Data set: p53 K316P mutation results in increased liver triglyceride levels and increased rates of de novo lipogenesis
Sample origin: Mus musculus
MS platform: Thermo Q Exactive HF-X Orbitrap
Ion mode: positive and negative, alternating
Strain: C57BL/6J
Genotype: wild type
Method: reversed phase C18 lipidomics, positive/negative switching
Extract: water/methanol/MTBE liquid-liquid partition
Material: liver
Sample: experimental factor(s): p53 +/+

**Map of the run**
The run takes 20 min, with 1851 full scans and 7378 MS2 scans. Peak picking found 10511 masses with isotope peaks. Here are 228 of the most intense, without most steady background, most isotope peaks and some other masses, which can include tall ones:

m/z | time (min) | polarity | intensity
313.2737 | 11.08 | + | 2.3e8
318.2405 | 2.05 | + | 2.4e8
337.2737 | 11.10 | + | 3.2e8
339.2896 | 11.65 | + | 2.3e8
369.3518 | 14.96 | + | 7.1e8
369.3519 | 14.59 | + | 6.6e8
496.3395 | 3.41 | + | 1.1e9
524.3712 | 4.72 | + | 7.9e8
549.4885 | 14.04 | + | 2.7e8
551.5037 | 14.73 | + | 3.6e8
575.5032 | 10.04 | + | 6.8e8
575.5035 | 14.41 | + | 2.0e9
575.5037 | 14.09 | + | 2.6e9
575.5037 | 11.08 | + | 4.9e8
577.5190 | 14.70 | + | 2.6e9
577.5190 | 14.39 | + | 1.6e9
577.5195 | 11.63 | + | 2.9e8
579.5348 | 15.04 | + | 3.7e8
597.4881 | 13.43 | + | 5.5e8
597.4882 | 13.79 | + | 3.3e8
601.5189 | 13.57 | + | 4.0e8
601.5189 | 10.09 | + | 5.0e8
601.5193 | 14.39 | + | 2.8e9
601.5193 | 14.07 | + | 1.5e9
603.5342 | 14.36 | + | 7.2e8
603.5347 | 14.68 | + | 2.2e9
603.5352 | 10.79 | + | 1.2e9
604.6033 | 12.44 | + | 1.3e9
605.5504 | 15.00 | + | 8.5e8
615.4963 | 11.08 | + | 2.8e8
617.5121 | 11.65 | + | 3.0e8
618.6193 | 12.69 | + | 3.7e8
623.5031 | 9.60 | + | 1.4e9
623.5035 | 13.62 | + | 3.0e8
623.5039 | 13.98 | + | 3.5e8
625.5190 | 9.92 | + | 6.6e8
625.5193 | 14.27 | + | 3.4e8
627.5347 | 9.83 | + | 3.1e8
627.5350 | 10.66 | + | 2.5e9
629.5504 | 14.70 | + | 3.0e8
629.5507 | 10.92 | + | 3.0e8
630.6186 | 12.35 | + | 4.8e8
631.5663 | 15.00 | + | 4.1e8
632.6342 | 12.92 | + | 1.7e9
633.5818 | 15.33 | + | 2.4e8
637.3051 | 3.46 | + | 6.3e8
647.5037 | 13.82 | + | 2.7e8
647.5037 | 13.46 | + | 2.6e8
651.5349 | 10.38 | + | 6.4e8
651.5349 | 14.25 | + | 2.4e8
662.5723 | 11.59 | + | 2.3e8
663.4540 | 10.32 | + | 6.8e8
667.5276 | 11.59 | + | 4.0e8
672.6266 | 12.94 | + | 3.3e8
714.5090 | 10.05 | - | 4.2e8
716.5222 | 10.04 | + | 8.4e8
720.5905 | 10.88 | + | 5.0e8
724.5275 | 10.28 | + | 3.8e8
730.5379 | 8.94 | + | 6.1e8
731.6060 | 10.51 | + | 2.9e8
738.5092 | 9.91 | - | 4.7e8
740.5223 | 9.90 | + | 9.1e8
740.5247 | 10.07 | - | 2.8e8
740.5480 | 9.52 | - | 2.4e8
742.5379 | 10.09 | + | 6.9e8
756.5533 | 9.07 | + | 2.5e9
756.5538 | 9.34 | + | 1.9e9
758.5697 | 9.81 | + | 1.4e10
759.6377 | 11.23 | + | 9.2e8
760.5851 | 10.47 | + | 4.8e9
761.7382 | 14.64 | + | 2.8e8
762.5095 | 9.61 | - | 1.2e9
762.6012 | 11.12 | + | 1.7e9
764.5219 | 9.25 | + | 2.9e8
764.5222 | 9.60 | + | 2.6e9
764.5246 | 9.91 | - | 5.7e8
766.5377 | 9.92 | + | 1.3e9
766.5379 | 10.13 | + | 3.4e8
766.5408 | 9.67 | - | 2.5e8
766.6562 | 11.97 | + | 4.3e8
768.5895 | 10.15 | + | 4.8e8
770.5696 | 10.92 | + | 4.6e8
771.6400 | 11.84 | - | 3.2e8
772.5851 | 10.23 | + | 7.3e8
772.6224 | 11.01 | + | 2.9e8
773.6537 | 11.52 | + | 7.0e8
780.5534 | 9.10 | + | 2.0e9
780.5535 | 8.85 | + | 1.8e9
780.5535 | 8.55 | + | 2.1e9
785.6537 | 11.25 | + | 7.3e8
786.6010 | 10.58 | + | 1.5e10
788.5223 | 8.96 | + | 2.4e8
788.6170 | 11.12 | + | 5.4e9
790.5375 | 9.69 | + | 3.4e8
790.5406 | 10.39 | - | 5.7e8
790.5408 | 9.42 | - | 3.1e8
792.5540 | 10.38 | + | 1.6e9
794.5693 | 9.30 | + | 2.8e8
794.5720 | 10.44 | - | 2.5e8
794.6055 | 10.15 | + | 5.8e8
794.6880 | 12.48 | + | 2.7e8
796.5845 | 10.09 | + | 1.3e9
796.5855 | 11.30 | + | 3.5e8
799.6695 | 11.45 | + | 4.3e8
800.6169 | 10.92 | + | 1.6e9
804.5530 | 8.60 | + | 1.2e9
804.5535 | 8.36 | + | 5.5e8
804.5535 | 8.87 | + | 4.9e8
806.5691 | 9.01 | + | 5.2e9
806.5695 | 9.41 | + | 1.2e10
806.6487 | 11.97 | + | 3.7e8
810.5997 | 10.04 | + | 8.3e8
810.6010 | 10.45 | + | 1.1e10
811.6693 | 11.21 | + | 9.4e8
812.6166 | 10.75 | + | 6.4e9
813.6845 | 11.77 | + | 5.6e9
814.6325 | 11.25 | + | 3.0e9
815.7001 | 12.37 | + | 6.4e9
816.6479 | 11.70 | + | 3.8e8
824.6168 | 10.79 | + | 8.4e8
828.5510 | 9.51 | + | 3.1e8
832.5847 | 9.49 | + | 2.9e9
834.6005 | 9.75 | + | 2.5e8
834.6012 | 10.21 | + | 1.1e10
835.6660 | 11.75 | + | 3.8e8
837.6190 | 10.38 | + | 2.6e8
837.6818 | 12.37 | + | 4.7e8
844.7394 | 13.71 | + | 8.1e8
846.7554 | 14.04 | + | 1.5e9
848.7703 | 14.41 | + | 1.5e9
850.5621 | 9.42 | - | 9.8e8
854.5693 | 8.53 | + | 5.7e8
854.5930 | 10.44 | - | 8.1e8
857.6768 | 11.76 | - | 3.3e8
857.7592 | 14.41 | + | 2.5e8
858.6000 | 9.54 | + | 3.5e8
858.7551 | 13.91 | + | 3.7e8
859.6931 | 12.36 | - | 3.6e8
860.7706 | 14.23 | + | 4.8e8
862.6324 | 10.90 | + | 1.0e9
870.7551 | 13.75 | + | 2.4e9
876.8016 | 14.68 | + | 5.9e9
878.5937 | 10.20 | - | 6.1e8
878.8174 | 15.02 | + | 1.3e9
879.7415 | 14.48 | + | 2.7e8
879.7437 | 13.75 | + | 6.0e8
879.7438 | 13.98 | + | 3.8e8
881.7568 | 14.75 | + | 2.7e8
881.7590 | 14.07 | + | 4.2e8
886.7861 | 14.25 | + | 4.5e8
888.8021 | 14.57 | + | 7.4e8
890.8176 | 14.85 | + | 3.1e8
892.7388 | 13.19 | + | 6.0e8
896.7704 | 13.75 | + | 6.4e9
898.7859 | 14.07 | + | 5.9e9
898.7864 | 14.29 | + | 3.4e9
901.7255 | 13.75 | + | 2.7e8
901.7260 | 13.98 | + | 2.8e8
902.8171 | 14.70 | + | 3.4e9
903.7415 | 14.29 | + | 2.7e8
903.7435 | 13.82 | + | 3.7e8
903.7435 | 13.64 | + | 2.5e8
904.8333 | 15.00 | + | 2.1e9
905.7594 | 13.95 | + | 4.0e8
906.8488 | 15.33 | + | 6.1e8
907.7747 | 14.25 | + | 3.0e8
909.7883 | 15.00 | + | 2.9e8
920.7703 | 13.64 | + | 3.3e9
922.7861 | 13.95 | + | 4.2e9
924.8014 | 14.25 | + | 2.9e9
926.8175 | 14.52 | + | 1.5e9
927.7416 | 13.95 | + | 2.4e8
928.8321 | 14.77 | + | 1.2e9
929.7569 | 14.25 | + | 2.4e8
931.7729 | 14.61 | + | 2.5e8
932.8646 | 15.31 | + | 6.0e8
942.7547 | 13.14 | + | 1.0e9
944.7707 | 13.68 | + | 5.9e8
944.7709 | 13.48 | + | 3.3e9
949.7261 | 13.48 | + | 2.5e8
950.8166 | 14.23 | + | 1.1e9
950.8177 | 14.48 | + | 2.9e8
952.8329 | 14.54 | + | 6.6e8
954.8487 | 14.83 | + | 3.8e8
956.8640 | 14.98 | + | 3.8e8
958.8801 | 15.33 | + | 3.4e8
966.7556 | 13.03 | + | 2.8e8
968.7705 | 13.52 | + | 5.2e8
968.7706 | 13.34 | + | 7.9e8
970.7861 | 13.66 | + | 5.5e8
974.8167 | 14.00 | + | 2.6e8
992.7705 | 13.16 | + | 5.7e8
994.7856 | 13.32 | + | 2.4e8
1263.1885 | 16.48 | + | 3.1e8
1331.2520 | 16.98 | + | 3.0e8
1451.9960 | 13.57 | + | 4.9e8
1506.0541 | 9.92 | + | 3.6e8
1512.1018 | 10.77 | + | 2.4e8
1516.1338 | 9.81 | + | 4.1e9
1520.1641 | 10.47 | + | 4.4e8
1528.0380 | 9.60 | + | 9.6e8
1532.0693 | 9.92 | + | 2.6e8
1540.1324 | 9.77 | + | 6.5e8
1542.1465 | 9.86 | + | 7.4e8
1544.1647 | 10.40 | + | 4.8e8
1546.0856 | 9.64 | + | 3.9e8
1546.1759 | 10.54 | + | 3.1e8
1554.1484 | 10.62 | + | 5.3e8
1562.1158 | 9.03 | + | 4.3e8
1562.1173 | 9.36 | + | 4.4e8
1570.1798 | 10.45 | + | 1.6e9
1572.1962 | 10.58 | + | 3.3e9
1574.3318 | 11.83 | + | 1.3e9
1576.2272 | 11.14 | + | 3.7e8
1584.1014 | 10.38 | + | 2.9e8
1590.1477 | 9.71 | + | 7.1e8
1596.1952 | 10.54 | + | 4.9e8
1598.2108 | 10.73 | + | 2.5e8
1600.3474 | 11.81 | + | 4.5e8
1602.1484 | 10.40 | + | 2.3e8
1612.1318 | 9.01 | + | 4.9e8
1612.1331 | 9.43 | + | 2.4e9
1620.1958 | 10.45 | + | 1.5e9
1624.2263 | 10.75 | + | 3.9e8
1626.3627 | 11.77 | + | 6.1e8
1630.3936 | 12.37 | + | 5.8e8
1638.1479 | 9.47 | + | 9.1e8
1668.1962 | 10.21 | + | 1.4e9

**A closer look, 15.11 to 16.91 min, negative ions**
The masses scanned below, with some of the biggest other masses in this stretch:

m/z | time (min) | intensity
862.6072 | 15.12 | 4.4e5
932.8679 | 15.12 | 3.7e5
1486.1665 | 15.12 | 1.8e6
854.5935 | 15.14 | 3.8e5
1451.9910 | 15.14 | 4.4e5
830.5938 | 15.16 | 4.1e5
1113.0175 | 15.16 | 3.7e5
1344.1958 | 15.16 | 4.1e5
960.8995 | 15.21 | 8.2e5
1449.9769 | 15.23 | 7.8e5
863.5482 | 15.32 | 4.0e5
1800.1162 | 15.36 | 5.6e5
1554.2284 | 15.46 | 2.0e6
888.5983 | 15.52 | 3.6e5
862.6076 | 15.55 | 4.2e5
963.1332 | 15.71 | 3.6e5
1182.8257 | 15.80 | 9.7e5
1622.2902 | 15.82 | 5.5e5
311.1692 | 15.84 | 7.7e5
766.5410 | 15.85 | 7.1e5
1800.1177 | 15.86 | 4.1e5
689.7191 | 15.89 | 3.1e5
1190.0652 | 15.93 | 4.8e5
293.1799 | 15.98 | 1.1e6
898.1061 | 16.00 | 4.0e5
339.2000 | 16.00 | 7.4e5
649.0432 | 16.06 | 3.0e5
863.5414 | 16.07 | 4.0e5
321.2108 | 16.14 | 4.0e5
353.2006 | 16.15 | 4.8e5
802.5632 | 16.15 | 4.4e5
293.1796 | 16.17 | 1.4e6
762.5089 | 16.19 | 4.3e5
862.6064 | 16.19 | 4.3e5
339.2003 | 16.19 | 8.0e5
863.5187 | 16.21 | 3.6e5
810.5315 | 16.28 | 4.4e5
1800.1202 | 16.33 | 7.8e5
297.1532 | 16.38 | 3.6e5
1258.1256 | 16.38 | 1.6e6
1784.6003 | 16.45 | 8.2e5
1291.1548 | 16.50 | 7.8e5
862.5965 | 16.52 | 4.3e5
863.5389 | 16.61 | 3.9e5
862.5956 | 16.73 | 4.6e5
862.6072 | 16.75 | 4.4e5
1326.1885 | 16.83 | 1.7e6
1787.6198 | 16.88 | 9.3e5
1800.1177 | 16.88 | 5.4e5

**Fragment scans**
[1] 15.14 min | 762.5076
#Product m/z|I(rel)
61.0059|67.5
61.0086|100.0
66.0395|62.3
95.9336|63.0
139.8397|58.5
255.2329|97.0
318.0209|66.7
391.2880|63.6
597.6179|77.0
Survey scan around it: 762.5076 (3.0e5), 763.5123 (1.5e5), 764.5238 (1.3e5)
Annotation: Tentatively the lipid PE 38:6 (C43H74NO8P, [M-H]-). Some main peaks are unassigned, so the spectrum may be mixed.

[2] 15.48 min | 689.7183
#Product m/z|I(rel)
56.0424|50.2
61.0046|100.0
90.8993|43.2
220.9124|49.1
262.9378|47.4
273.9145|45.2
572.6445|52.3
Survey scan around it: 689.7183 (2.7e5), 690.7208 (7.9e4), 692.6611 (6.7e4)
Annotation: Reads as inorganic or metal-containing ion.

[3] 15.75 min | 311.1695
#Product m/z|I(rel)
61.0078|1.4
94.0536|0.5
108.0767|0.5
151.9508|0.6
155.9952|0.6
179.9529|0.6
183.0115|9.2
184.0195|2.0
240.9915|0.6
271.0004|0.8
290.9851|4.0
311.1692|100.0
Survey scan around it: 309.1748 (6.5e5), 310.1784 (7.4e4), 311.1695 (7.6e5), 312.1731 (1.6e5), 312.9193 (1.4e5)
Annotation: Ion C17H27O3S-, likely [M-H]- of C17H28O3S; structure open.

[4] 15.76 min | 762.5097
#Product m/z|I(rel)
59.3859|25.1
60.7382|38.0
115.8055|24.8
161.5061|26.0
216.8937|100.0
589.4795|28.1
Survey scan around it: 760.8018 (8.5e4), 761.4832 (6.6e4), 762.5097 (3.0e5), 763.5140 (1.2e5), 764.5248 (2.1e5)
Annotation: Best ion formula, uncertain: C43H73NO8P-. A better scan would help confirm this. Some main peaks are unassigned, so the spectrum may be mixed.

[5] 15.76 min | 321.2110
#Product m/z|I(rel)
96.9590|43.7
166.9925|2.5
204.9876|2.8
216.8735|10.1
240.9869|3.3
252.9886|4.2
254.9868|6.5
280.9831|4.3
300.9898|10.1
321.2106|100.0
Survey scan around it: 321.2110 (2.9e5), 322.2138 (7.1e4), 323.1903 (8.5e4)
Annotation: Ion C16H33O4S-, likely [M-H]- of C16H34O4S; structure open.

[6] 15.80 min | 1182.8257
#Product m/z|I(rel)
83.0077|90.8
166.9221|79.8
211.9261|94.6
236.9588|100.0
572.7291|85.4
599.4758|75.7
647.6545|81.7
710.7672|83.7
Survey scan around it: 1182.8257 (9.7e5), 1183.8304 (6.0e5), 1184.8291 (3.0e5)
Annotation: Best ion formula, uncertain: C62H108N11O11-. Another ion of the same compound would help confirm this. Some main peaks are unassigned, so the spectrum may be mixed.

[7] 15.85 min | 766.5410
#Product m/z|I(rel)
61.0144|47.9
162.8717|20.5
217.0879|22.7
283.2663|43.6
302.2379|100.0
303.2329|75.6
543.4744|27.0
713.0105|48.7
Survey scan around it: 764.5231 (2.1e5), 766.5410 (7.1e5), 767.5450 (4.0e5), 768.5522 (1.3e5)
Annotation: Peaks explained: 303.2329 C20H31O2-, 283.2663 C18H35O2-, 217.0879 C13H13O3-. Likely the lipid PE 38:4 (C43H78NO8P, [M-H]-).

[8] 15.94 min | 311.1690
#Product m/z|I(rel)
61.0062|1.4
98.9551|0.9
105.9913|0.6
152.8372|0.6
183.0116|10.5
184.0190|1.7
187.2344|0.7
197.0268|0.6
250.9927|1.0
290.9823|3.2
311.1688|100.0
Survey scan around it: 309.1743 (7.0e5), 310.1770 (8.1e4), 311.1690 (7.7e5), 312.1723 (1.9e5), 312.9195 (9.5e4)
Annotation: Ion formula C17H27O3S-; adduct and structure open.

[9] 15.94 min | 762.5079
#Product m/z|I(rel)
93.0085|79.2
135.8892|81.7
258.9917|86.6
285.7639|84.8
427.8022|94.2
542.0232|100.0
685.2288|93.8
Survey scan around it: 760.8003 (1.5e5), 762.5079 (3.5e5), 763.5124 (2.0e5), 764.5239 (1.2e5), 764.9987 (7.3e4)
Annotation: Best ion formula, uncertain: C43H73NO8P-. A better scan would help confirm this. Some main peaks are unassigned, so the spectrum may be mixed.

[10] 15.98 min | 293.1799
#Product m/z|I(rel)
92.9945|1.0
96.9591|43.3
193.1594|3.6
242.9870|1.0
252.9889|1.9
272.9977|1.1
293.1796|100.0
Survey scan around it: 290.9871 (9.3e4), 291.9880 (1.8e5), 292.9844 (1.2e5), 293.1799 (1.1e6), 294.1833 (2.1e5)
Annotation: Ion C14H29O4S-, likely [M-H]- of C14H30O4S; structure open.

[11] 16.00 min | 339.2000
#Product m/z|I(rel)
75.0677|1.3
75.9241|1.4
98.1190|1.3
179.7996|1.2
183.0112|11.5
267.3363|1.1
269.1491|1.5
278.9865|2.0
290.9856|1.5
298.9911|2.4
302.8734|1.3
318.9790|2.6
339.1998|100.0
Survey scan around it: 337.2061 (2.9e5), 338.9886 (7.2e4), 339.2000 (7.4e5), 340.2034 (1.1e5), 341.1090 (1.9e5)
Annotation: Ion C19H31O3S-, likely [M-H]- of C19H32O3S; structure open.

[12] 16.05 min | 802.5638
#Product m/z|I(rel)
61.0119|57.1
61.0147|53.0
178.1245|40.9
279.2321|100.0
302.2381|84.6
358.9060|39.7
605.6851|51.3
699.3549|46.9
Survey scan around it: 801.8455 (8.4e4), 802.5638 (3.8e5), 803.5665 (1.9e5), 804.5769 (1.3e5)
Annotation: Ion formula C43H81NO10P-; adduct and structure open. A better scan would help confirm this. Some main peaks are unassigned, so the spectrum may be mixed.

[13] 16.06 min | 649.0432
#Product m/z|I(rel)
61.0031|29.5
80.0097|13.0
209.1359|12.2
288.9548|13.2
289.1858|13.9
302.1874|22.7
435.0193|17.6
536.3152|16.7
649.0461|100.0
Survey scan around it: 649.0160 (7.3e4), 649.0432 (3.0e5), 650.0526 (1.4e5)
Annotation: Reads as inorganic or metal-containing ion. A better scan would help confirm this.

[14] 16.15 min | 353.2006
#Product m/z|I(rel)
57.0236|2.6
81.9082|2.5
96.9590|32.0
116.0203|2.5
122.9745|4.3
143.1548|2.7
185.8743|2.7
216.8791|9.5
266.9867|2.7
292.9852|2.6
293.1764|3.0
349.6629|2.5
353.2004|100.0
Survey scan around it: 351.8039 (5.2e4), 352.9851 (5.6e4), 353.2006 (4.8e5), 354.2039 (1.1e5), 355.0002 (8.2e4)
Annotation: Ion formula C16H33O6S-; adduct and structure open. Another ion of the same compound would help confirm this.

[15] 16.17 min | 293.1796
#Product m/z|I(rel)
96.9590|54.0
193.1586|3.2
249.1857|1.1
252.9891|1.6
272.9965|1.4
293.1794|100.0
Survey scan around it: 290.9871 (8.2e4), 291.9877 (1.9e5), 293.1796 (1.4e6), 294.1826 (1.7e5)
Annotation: Ion C14H29O4S-, likely [M-H]- of C14H30O4S; structure open.

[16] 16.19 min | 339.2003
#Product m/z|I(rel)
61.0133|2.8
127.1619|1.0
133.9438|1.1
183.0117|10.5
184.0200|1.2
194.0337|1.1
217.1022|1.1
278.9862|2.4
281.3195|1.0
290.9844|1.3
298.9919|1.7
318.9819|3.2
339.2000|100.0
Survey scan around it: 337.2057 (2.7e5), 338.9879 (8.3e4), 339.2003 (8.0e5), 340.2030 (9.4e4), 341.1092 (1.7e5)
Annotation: Ion C19H31O3S-, likely [M-H]- of C19H32O3S; structure open.

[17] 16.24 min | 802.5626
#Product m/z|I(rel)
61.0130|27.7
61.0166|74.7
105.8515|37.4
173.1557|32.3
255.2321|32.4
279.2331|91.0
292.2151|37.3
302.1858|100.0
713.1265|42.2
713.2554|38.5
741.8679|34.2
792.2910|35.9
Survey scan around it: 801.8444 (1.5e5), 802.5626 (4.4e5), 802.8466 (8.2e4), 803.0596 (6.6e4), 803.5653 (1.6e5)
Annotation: Fragment formulas: 292.2151 C14H30NO5-, 279.2331 C18H31O2-, 173.1557 C10H21O2-. Best ion formula, uncertain: C43H81NO10P-.

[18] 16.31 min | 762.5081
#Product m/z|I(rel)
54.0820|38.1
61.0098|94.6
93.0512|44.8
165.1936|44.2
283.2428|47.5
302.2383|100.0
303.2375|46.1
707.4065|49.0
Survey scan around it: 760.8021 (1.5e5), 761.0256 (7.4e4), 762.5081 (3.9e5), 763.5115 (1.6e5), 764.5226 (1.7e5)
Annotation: Tentatively the lipid PE 38:6 (C43H74NO8P, [M-H]-).

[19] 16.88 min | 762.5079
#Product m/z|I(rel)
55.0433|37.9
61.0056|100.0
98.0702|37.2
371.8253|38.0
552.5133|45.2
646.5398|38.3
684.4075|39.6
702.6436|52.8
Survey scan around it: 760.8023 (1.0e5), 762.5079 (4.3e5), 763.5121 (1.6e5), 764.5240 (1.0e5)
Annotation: Best ion formula, uncertain: C43H73NO8P-. Some main peaks are unassigned, so the spectrum may be mixed.

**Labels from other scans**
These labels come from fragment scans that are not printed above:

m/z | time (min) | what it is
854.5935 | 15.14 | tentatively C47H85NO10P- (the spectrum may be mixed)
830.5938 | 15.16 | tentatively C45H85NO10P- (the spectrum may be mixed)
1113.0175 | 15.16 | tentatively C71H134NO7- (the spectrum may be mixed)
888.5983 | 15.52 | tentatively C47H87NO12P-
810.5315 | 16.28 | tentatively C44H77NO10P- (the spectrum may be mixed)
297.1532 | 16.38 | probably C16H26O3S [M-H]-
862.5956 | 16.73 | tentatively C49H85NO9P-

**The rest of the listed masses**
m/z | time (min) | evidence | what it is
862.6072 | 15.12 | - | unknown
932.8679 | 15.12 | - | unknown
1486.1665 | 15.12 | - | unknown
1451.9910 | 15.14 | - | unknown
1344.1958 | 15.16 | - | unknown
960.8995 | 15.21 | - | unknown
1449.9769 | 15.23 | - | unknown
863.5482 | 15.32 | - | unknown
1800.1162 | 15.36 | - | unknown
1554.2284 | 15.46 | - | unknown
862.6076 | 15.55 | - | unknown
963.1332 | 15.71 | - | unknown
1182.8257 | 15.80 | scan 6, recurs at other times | tentatively C62H108N11O11- (the spectrum may be mixed) (perhaps background, or a peak's tail)
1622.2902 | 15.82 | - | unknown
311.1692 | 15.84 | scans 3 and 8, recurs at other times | probably C17H28O3S [M-H]- (perhaps background, or a peak's tail)
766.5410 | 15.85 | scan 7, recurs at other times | likely PE 38:4, C43H78NO8P [M-H]- (perhaps background, or a peak's tail)
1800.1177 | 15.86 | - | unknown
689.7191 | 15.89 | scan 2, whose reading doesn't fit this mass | unknown
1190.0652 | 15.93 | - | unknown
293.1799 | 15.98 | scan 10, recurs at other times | probably C14H30O4S [M-H]- (perhaps background, or a peak's tail)
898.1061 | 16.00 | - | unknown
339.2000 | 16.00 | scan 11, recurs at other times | probably C19H32O3S [M-H]- (perhaps background, or a peak's tail)
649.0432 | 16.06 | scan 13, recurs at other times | probably an inorganic or metal-containing ion (perhaps background, or a peak's tail)
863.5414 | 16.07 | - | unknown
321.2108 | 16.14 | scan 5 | probably C16H34O4S [M-H]-
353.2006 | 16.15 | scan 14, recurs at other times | probably C16H33O6S- (perhaps background, or a peak's tail)
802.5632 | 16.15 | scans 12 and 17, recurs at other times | probably C43H81NO10P- (the spectrum may be mixed) (perhaps background, or a peak's tail)
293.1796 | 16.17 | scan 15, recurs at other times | probably C14H30O4S [M-H]- (perhaps background, or a peak's tail)
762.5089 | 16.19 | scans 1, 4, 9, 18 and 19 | tentatively PE 38:6, C43H74NO8P [M-H]- (the spectrum may be mixed)
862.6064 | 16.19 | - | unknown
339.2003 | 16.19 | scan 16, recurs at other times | probably C19H32O3S [M-H]- (perhaps background, or a peak's tail)
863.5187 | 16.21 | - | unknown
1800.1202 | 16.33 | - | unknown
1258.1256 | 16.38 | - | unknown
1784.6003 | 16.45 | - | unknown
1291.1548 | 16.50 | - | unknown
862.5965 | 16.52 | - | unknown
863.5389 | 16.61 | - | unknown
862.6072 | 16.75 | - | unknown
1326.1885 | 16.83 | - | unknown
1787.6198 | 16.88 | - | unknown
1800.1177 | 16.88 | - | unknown